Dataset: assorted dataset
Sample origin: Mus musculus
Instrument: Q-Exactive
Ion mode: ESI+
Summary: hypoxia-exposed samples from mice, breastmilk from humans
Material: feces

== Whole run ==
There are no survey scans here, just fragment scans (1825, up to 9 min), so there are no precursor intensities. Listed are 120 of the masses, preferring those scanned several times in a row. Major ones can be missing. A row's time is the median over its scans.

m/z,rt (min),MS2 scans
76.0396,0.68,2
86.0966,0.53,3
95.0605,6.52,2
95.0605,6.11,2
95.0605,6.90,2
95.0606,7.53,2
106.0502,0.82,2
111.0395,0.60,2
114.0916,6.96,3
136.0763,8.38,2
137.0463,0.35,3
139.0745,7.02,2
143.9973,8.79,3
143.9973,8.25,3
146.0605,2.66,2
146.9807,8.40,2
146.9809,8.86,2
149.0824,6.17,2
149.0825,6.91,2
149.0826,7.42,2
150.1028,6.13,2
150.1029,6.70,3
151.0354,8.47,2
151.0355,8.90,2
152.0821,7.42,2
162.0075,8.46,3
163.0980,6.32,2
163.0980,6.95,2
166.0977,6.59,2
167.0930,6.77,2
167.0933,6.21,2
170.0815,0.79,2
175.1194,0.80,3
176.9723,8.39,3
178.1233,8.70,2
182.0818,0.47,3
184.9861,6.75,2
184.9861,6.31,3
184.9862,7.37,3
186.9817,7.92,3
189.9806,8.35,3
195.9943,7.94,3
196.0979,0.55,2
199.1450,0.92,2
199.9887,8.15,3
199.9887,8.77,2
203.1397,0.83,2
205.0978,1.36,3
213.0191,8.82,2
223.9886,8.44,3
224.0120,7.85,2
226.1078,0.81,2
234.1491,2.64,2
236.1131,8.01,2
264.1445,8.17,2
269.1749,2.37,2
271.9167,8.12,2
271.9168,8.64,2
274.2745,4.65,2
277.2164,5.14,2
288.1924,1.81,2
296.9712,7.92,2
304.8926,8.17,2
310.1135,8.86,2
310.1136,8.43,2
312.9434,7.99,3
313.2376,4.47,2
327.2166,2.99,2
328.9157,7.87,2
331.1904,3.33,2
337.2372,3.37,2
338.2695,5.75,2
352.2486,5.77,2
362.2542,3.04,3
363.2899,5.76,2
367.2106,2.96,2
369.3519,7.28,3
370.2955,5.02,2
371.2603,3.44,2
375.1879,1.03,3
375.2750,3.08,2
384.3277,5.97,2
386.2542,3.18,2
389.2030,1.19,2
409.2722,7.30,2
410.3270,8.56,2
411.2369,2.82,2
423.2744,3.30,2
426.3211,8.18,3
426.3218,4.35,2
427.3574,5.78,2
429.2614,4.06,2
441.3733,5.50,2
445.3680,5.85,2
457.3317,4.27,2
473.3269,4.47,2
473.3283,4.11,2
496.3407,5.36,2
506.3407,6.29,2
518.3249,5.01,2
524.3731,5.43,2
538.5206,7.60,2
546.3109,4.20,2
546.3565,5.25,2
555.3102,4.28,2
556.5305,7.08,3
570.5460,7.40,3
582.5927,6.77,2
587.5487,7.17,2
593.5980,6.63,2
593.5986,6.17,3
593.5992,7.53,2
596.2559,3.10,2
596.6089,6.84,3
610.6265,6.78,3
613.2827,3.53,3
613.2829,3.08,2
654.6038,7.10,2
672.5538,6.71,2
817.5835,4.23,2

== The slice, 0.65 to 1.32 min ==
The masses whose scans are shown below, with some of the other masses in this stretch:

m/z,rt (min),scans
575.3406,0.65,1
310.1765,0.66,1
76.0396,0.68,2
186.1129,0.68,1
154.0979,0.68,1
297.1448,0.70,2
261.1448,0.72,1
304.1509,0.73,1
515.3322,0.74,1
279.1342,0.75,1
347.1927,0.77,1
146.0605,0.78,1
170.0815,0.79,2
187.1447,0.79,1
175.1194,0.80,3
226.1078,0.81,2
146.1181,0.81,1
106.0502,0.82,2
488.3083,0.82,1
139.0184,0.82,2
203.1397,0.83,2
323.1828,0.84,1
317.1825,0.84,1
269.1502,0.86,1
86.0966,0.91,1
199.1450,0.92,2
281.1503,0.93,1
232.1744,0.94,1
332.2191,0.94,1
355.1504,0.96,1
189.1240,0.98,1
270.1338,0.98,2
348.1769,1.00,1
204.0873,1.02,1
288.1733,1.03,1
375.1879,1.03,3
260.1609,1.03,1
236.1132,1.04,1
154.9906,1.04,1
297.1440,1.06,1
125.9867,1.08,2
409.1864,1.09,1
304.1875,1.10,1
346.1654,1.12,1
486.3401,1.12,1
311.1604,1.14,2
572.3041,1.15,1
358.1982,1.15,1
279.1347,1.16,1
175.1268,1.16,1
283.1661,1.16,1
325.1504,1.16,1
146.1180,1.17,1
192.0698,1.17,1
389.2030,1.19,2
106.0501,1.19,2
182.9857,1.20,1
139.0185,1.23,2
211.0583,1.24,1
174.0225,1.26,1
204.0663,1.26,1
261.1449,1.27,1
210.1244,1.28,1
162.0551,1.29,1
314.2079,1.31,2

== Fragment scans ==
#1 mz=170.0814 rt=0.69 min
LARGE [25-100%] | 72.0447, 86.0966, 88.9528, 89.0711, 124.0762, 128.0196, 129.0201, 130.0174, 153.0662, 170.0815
Ion formula probably C8H12NO3+.

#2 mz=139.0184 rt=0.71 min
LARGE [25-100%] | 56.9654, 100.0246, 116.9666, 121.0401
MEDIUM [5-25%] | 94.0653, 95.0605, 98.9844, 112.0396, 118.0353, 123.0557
Reads as inorganic or metal-containing ion. A better scan would help confirm this. (p = 0.75)

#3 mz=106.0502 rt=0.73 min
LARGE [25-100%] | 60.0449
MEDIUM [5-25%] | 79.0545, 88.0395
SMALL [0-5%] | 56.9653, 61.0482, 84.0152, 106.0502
Likely SERINE, NC(CO)C(=O)O (C3H7NO3, [M+H]+). (p = 0.85). Likely class: Carboxylic acids and derivatives.
Candidates for C3H7NO3 [M+H]+, with the chance of each: SERINE, NC(CO)C(=O)O (85%); something else (15%)
Assigned peaks: 60.0449: C2H6NO+; 88.0395: C3H6NO2+; 106.0502: precursor

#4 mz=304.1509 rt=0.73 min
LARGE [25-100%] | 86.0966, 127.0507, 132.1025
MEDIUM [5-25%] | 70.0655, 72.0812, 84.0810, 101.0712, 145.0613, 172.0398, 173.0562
Likely formula C12H21N3O6 ([M+H]+, ion C12H22N3O6+). (p = 0.96).
Assigned peaks: 70.0655: C4H8N+; 72.0812: C4H10N+; 84.0810: C5H10N+; 86.0966: C5H12N+; 101.0712: C4H9N2O+; 127.0507: C5H7N2O2+; 132.1025: C6H14NO2+; 145.0613: C5H9N2O3+; 172.0398: C10H6NO2+; 173.0562: C6H9N2O4+

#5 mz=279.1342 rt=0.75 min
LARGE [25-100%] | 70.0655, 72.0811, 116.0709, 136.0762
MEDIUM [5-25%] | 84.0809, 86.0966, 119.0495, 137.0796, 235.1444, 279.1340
[M+H]+ of tyrosyl-proline (C14H18N2O4); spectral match. OC(=O)C1CCCN1C(=O)C(N)Cc1ccc(O)cc1. Belongs to Carboxylic acids and derivatives.
Assigned peaks: 70.0655: C4H8N+ pyrrolinium (proline/pyrrolidine immonium); 72.0811: C4H10N+; 84.0809: C5H10N+; 86.0966: C5H12N+; 116.0709: C5H10NO2+ (*N1CCCC1C(=O)O); 119.0495: C8H7O+; 136.0762: C8H10NO+ tyrosine immonium; 279.1340: precursor

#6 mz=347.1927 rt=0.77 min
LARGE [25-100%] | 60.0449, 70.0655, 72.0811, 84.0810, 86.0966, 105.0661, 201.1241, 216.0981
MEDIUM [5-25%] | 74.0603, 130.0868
Likely formula C14H26N4O6 ([M+H]+, ion C14H27N4O6+). (p = 0.87).
Assigned peaks: 60.0449: C2H6NO+; 70.0655: C4H8N+; 72.0811: C4H10N+; 74.0603: C3H8NO+; 84.0810: C5H10N+; 86.0966: C5H12N+; 105.0661: C3H9N2O2+; 130.0868: C6H12NO2+; 201.1241: C9H17N2O3+; 216.0981: C8H14N3O4+

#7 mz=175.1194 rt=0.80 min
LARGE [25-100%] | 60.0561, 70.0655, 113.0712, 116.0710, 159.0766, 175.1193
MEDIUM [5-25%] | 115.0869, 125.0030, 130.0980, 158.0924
Formula C6H14N4O2, ion [M+H]+. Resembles Arginine (N=C(N)NCCCC(N)C(=O)O) but not peak for peak; possibly an isomer. Belongs to Organic acids and derivatives / Carboxylic acids and derivatives.
Assigned peaks: 70.0655: C4H8N+; 113.0712: C5H9N2O+; 115.0869: C5H11N2O+; 116.0710: C5H10NO2+; 130.0980: C5H12N3O+; 158.0924: C6H12N3O2+; 175.1193: precursor

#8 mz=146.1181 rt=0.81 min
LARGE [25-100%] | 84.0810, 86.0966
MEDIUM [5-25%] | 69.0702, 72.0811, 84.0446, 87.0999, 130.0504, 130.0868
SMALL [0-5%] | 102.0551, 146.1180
The ion is C7H16NO2+. (p = 1.00). Likely class: Carboxylic acids and derivatives.
Assigned peaks: 69.0702: C5H9+; 72.0811: C4H10N+; 84.0446: C4H6NO+; 84.0810: C5H10N+; 86.0966: C5H12N+; 102.0551: C4H8NO2+; 130.0868: C6H12NO2+; 146.1180: precursor

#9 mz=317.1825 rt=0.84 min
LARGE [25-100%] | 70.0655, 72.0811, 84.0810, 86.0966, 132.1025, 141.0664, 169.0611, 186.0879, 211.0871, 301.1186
Likely formula C13H24N4O5 ([M+H]+, ion C13H25N4O5+). (p = 0.92). Likely class: Polypeptides.
Candidates for C13H24N4O5 [M+H]+, with the chance of each: Asn-Ala-Ile, CCC(C)C(NC(=O)C(C)NC(=O)C(N)CC(N)=O)C(=O)O (11%); Asn-Ala-Leu, CC(C)CC(NC(=O)C(C)NC(=O)C(N)CC(N)=O)C(=O)O (11%); something else (78%)
Assigned peaks: 70.0655: C4H8N+; 72.0811: C4H10N+; 84.0810: C5H10N+; 86.0966: C5H12N+; 132.1025: C6H14NO2+; 141.0664: C6H9N2O2+; 169.0611: C7H9N2O3+; 186.0879: C7H12N3O3+

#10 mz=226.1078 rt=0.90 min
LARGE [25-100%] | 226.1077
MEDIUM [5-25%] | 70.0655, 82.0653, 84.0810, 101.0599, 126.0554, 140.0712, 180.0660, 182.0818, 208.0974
Likely formula C11H15NO4 ([M+H]+, ion C11H16NO4+). (p = 0.82).
Assigned peaks: 70.0655: C4H8N+; 82.0653: C5H8N+; 84.0810: C5H10N+; 101.0599: C5H9O2+; 126.0554: C6H8NO2+; 140.0712: C7H10NO2+; 180.0660: C9H10NO3+; 182.0818: C9H12NO3+; 208.0974: C11H14NO3+; 226.1077: precursor

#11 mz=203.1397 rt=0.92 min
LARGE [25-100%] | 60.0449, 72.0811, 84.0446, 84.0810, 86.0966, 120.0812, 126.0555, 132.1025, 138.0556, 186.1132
Likely formula C9H18N2O3 ([M+H]+, ion C9H19N2O3+). (p = 0.73). Likely class: Carboxylic acids and derivatives.
Candidates for C9H18N2O3 [M+H]+, with the chance of each: 2-(3-aminopropanoylamino)-3-methylpentanoic acid, CCC(C)C(NC(=O)CCN)C(=O)O (10%); something else (90%)
Assigned peaks: 60.0449: C2H6NO+; 72.0811: C4H10N+; 84.0446: C4H6NO+; 84.0810: C5H10N+; 86.0966: C5H12N+; 120.0812: C8H10N+; 126.0555: C6H8NO2+; 132.1025: C6H14NO2+; 186.1132: C9H16NO3+

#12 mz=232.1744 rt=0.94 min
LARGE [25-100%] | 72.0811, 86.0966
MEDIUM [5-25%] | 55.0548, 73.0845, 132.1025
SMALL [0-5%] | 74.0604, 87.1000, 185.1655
Tentatively H-Ile-Val-OH, CCC(C)C(N)C(=O)NC(C(=O)O)C(C)C or a related isomer (C11H22N2O3, [M+H]+). What was isolated is the M+1 isotope of that ion. (p = 0.55)

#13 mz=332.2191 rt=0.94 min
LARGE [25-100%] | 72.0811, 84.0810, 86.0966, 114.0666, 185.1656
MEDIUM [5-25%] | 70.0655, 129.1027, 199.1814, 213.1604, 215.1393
Likely formula C15H29N3O5 ([M+H]+, ion C15H30N3O5+). (p = 0.96).
Assigned peaks: 70.0655: C4H8N+; 72.0811: C4H10N+; 84.0810: C5H10N+; 86.0966: C5H12N+; 114.0666: C4H8N3O+; 129.1027: C6H13N2O+; 185.1656: C10H21N2O+; 199.1814: C11H23N2O+; 213.1604: C11H21N2O2+; 215.1393: C10H19N2O3+

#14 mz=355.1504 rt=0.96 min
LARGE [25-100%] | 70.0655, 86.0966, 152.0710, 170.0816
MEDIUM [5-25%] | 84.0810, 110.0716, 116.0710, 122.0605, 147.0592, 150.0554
Likely formula C16H22N2O7 ([M+H]+, ion C16H23N2O7+). (p = 0.81).
Assigned peaks: 70.0655: C4H8N+; 84.0810: C5H10N+; 86.0966: C5H12N+; 116.0710: C5H10NO2+; 122.0605: C7H8NO+; 150.0554: C8H8NO2+; 152.0710: C8H10NO2+; 170.0816: C8H12NO3+

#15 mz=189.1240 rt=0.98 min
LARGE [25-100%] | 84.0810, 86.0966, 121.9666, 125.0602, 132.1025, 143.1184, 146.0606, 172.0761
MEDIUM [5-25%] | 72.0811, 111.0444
Likely formula C8H16N2O3 ([M+H]+, ion C8H17N2O3+). (p = 0.82). Likely class: Carboxylic acids and derivatives.
Candidates for C8H16N2O3 [M+H]+, with the chance of each: Gly-Ile, CCC(C)C(NC(=O)CN)C(=O)O (15%); Gly-Leu, CC(C)CC(NC(=O)CN)C(=O)O (5%); something else (80%)
Assigned peaks: 72.0811: C4H10N+; 84.0810: C5H10N+; 86.0966: C5H12N+; 111.0444: C6H7O2+; 125.0602: C7H9O2+; 132.1025: C6H14NO2+; 143.1184: C7H15N2O+

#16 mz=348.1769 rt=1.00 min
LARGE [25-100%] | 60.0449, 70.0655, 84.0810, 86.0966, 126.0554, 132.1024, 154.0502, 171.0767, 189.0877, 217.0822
Likely formula C14H25N3O7 ([M+H]+, ion C14H26N3O7+). (p = 0.98).
Assigned peaks: 60.0449: C2H6NO+; 70.0655: C4H8N+; 84.0810: C5H10N+; 86.0966: C5H12N+; 126.0554: C6H8NO2+; 132.1024: C6H14NO2+; 154.0502: C7H8NO3+; 171.0767: C7H11N2O3+; 189.0877: C7H13N2O4+; 217.0822: C8H13N2O5+

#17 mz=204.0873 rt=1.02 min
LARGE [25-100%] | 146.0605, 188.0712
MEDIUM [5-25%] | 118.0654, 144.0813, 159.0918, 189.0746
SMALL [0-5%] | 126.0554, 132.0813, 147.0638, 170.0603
The ion is C8H14NO5+. A better scan would help confirm this. Much of the strong signal is not assigned to this ion.

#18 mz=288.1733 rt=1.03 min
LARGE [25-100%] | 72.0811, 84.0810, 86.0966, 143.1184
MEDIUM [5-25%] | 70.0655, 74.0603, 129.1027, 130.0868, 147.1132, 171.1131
By mass alone: 171.1131 C8H15N2O2+, 147.1132 C6H15N2O2+, 143.1184 C7H15N2O+, 130.0868 C6H12NO2+, 129.1027 C6H13N2O+, 86.0966 C5H12N+, 84.0810 C5H10N+, 74.0603 C3H8NO+, 72.0811 C4H10N+, 70.0655 C4H8N+.

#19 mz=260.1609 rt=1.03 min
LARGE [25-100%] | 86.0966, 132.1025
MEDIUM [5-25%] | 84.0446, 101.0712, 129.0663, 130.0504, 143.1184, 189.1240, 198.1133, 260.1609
Level 3: related to the [M+H]+ ion of Gly-Ile, CCC(C)C(NC(=O)CN)C(=O)O, with +C3H5NO (+71.0371 Da). So [M+H]+ of C11H21N3O4. Probably an alanine-size residue added; the site is not known. The formula is firmer than the structure.
Assigned peaks: 84.0446: C4H6NO+; 86.0966: C5H12N+; 130.0504: C5H8NO3+; 132.1025: C6H14NO2+; 143.1184: C7H15N2O+; 189.1240: C8H17N2O3+; 260.1609: precursor

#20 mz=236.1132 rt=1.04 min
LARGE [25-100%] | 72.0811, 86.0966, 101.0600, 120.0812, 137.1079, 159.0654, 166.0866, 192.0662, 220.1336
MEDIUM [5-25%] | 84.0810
The ion is C9H18NO6+. (p = 1.00).
Assigned peaks: 101.0600: C5H9O2+; 159.0654: C7H11O4+

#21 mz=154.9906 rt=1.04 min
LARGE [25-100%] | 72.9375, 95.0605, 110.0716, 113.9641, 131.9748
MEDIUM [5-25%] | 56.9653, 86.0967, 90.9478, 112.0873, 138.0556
Reads as iron adduct ion (FeC4H7N2O+). (p = 0.95)

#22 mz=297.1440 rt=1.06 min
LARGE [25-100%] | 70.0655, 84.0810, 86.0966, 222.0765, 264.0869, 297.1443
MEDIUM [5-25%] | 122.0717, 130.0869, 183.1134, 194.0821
Ion formula probably C14H21N2O5+. This ion alone may not settle the call. (p = 0.61).
Assigned peaks: 70.0655: C4H8N+; 84.0810: C5H10N+; 86.0966: C5H12N+; 130.0869: C6H12NO2+; 183.1134: C9H15N2O2+; 194.0821: C10H12NO3+; 222.0765: C11H12NO4+; 297.1443: precursor

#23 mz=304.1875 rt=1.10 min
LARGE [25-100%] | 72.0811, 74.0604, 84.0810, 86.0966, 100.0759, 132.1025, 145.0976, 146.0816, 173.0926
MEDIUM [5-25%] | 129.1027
Likely formula C13H25N3O5 ([M+H]+, ion C13H26N3O5+). (p = 0.96).
Candidates for C13H25N3O5 [M+H]+, with the chance of each: Thr-Ala-Ile, CCC(C)C(NC(=O)C(C)NC(=O)C(N)C(C)O)C(=O)O (8%); Thr-Ala-Leu, CC(C)CC(NC(=O)C(C)NC(=O)C(N)C(C)O)C(=O)O (5%); Ala-Thr-Ile, CCC(C)C(NC(=O)C(NC(=O)C(C)N)C(C)O)C(=O)O (3%); something else (84%)
Assigned peaks: 72.0811: C4H10N+; 74.0604: C3H8NO+; 84.0810: C5H10N+; 86.0966: C5H12N+; 100.0759: C5H10NO+; 129.1027: C6H13N2O+; 132.1025: C6H14NO2+; 145.0976: C6H13N2O2+; 146.0816: C6H12NO3+; 173.0926: C7H13N2O3+

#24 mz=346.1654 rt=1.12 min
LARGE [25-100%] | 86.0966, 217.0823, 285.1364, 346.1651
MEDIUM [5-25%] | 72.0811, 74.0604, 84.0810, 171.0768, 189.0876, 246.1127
By mass alone: 171.0768 C7H11N2O3+, 86.0966 C5H12N+, 84.0810 C5H10N+, 74.0604 C3H8NO+, 72.0811 C4H10N+.

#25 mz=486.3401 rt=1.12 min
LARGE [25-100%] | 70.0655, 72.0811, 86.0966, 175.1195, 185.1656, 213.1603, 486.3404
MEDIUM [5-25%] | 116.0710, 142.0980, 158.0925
Likely formula C22H43N7O5 ([M+H]+, ion C22H44N7O5+). (p = 0.85). Likely class: Polypeptides.
Assigned peaks: 70.0655: C4H8N+; 72.0811: C4H10N+; 86.0966: C5H12N+; 116.0710: C5H10NO2+; 142.0980: C6H12N3O+; 158.0925: C6H12N3O2+; 175.1195: C6H15N4O2+; 185.1656: C10H21N2O+; 213.1603: C11H21N2O2+; 486.3404: precursor

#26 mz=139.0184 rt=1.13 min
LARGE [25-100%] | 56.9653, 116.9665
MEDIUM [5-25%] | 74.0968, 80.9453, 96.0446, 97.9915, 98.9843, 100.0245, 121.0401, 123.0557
Reads as calcium adduct ion (CaC4H7N2O+). (p = 0.55)

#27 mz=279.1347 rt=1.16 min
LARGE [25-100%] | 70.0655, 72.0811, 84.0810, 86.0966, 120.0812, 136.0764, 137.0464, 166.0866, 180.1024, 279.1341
Ion formula probably C14H19N2O4+. A better scan would help confirm this. (p = 0.60).
Assigned peaks: 70.0655: C4H8N+; 72.0811: C4H10N+; 84.0810: C5H10N+; 86.0966: C5H12N+; 120.0812: C8H10N+; 136.0764: C8H10NO+; 166.0866: C9H12NO2+; 180.1024: C10H14NO2+; 279.1341: precursor

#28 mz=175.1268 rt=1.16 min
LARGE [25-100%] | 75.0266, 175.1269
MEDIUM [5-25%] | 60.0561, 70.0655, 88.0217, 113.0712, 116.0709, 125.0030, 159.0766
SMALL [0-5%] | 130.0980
Ion formula probably C8H19N2S+. (p = 0.72).
Assigned peaks: 70.0655: C4H8N+; 75.0266: C3H7S+; 88.0217: C3H6NS+; 175.1269: precursor

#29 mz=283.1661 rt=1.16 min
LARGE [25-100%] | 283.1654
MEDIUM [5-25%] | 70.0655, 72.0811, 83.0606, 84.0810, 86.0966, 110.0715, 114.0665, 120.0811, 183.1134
Ion formula probably C14H23N2O4+. A better scan would help confirm this. (p = 0.69).
Assigned peaks: 70.0655: C4H8N+; 72.0811: C4H10N+; 83.0606: C4H7N2+; 84.0810: C5H10N+; 86.0966: C5H12N+; 120.0811: C8H10N+; 183.1134: C9H15N2O2+; 283.1654: precursor

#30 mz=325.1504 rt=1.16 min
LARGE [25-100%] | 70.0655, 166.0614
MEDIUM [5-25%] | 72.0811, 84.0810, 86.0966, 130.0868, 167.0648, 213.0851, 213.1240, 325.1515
Ion formula probably C14H21N4O5+. (p = 0.66). Likely class: Carboxylic acids and derivatives.
Assigned peaks: 70.0655: C4H8N+; 72.0811: C4H10N+; 84.0810: C5H10N+; 86.0966: C5H12N+; 130.0868: C6H12NO2+; 166.0614: C7H8N3O2+; 213.1240: C10H17N2O3+; 325.1515: precursor

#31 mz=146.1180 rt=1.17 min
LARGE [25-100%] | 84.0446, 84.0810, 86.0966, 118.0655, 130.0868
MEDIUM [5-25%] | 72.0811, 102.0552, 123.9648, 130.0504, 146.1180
The ion is C7H16NO2+. (p = 1.00).
Assigned peaks: 72.0811: C4H10N+; 84.0446: C4H6NO+; 84.0810: C5H10N+; 86.0966: C5H12N+; 102.0552: C4H8NO2+; 130.0868: C6H12NO2+; 146.1180: precursor

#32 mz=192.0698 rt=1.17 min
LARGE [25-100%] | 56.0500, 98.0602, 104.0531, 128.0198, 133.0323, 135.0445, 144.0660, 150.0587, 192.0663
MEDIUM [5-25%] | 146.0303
Likely N-acetyl-dl-methionine, CSCCC(NC(C)=O)C(=O)O (C7H13NO3S, [M+H]+). (p = 0.86). Likely class: Carboxylic acids and derivatives.
Candidates for C7H13NO3S [M+H]+, with the chance of each: N-acetyl-dl-methionine, CSCCC(NC(C)=O)C(=O)O (86%); something else (14%)
Assigned peaks: 56.0500: C3H6N+; 98.0602: C5H8NO+; 104.0531: C4H10NS+; 133.0323: C5H9O2S+ (*C(CCSC)C(=O)O); 144.0660: C6H10NO3+; 150.0587: C5H12NO2S+

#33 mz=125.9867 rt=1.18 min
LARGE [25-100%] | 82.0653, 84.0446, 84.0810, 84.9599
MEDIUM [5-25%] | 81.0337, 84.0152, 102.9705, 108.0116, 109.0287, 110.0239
Not annotated.

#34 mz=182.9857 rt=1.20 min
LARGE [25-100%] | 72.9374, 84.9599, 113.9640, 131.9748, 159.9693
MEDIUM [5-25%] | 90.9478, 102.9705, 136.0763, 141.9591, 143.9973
Reads as inorganic or metal-containing ion. (p = 0.80)

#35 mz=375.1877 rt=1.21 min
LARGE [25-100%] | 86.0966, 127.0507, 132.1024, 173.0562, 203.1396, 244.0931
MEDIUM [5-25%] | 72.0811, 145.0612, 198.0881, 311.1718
Likely formula C15H26N4O7 ([M+H]+, ion C15H27N4O7+). (p = 1.00).
Assigned peaks: 72.0811: C4H10N+; 86.0966: C5H12N+; 127.0507: C5H7N2O2+; 132.1024: C6H14NO2+; 145.0612: C5H9N2O3+; 173.0562: C6H9N2O4+; 198.0881: C8H12N3O3+; 203.1396: C9H19N2O3+; 244.0931: C9H14N3O5+; 311.1718: C14H23N4O4+

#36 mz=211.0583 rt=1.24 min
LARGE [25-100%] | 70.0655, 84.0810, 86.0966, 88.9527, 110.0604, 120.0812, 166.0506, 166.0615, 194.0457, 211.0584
Unknown.

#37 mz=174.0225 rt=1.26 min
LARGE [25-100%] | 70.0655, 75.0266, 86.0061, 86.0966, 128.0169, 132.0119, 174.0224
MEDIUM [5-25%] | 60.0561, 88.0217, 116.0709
Likely formula C6H7NO3S ([M+H]+, ion C6H8NO3S+). (p = 0.87).
Assigned peaks: 70.0655: C4H8N+; 75.0266: C3H7S+; 86.0061: C3H4NS+; 88.0217: C3H6NS+; 128.0169: C5H6NOS+; 132.0119: C4H6NO2S+; 174.0224: precursor

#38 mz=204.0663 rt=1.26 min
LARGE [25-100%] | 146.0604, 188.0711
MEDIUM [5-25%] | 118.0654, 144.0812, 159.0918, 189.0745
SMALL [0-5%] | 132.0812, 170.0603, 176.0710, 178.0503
Ion formula probably C11H10NO3+. This spectrum alone may not be enough to confirm it.

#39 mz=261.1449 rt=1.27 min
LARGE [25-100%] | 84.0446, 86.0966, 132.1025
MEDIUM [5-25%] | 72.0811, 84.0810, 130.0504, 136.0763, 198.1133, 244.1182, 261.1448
C11H20N2O5, [M+H]+: gamma-Glutamylleucine or an isomer (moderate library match). CC(C)CC(NC(=O)CCC(N)C(=O)O)C(=O)O. Belongs to Organic acids and derivatives > Carboxylic acids and derivatives.
Assigned peaks: 84.0446: C4H6NO+; 86.0966: C5H12N+; 130.0504: C5H8NO3+; 132.1025: C6H14NO2+; 198.1133: C10H16NO3+; 244.1182: C11H18NO5+; 261.1448: precursor

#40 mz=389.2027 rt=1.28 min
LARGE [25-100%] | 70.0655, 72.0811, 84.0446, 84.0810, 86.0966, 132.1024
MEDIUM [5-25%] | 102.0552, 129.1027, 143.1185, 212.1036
Likely formula C16H28N4O7 ([M+H]+, ion C16H29N4O7+). (p = 0.98).
Candidates for C16H28N4O7 [M+H]+, with the chance of each: Gln-Glu-Ile, CCC(C)C(NC(=O)C(CCC(=O)O)NC(=O)C(N)CCC(N)=O)C(=O)O (6%); Glu-Gln-Ile, CCC(C)C(NC(=O)C(CCC(N)=O)NC(=O)C(N)CCC(=O)O)C(=O)O (4%); something else (90%)
Assigned peaks: 70.0655: C4H8N+; 72.0811: C4H10N+; 84.0446: C4H6NO+; 84.0810: C5H10N+; 86.0966: C5H12N+; 102.0552: C4H8NO2+; 129.1027: C6H13N2O+; 132.1024: C6H14NO2+; 143.1185: C7H15N2O+; 212.1036: C9H14N3O3+

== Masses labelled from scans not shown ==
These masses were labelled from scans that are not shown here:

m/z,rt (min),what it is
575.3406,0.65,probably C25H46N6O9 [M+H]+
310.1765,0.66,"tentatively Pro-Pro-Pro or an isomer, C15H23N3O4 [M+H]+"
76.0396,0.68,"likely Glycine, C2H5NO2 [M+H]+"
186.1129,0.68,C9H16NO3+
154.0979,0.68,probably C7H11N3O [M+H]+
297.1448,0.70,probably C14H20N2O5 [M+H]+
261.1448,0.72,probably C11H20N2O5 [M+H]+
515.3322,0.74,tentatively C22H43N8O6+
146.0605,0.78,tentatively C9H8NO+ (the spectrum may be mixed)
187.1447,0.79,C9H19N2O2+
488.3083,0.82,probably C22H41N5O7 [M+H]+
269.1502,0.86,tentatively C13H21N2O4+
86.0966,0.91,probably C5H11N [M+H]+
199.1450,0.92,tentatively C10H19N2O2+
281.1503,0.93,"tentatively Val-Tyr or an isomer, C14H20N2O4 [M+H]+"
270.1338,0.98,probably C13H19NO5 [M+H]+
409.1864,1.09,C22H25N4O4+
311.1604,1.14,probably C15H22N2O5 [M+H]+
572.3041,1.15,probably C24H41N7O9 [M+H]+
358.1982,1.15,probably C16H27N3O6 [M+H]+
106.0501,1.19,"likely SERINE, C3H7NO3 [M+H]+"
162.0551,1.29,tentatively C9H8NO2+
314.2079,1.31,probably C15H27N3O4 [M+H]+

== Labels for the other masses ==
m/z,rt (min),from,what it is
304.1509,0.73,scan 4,probably C12H21N3O6 [M+H]+
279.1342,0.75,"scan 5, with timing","putatively tyrosyl-proline, C14H18N2O4 [M+H]+, though it may just be [M+H-H2O]+ of the molecule that gives 297.1448 (C14H20N2O5)"
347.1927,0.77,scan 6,probably C14H26N4O6 [M+H]+
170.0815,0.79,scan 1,tentatively C8H12NO3+
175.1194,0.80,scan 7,"tentatively Arginine or an isomer, C6H14N4O2 [M+H]+"
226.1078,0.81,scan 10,probably C11H15NO4 [M+H]+
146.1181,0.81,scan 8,C7H16NO2+
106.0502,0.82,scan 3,"likely SERINE, C3H7NO3 [M+H]+"
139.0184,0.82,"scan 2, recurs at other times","probably an inorganic or metal-containing ion (perhaps background, or a peak's tail)"
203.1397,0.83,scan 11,probably C9H18N2O3 [M+H]+
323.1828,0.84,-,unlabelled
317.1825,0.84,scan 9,probably C13H24N4O5 [M+H]+
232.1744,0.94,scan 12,perhaps an isotope peak of C11H23N2O3+
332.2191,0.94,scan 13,probably C15H29N3O5 [M+H]+
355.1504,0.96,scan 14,probably C16H22N2O7 [M+H]+
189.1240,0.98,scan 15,probably C8H16N2O3 [M+H]+
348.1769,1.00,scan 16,probably C14H25N3O7 [M+H]+
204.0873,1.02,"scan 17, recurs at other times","probably C8H14NO5+ (the spectrum may be mixed) (perhaps background, or a peak's tail)"
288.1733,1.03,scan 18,unlabelled
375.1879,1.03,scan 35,probably C15H26N4O7 [M+H]+
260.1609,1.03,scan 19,probably C11H21N3O4 [M+H]+
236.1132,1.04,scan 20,C9H18NO6+
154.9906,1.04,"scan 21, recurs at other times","probably an iron adduct ion (perhaps background, or a peak's tail)"
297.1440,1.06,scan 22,tentatively C14H21N2O5+
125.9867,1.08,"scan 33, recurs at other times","unlabelled (perhaps background, or a peak's tail)"
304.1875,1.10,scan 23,probably C13H25N3O5 [M+H]+
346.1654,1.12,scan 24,unlabelled
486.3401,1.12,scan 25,probably C22H43N7O5 [M+H]+
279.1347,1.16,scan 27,tentatively C14H19N2O4+
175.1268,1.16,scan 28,tentatively C8H19N2S+
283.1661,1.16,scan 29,tentatively C14H23N2O4+
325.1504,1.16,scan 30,tentatively C14H21N4O5+
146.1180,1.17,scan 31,C7H16NO2+
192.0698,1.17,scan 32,"likely N-acetyl-dl-methionine, C7H13NO3S [M+H]+"
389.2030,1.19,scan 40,probably C16H28N4O7 [M+H]+
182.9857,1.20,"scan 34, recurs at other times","probably an inorganic or metal-containing ion (perhaps background, or a peak's tail)"
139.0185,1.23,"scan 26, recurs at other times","probably a calcium adduct ion (perhaps background, or a peak's tail)"
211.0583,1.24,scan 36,unlabelled
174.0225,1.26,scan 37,probably C6H7NO3S [M+H]+
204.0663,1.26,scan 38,tentatively C11H10NO3+
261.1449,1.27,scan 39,"tentatively gamma-Glutamylleucine or an isomer, C11H20N2O5 [M+H]+"
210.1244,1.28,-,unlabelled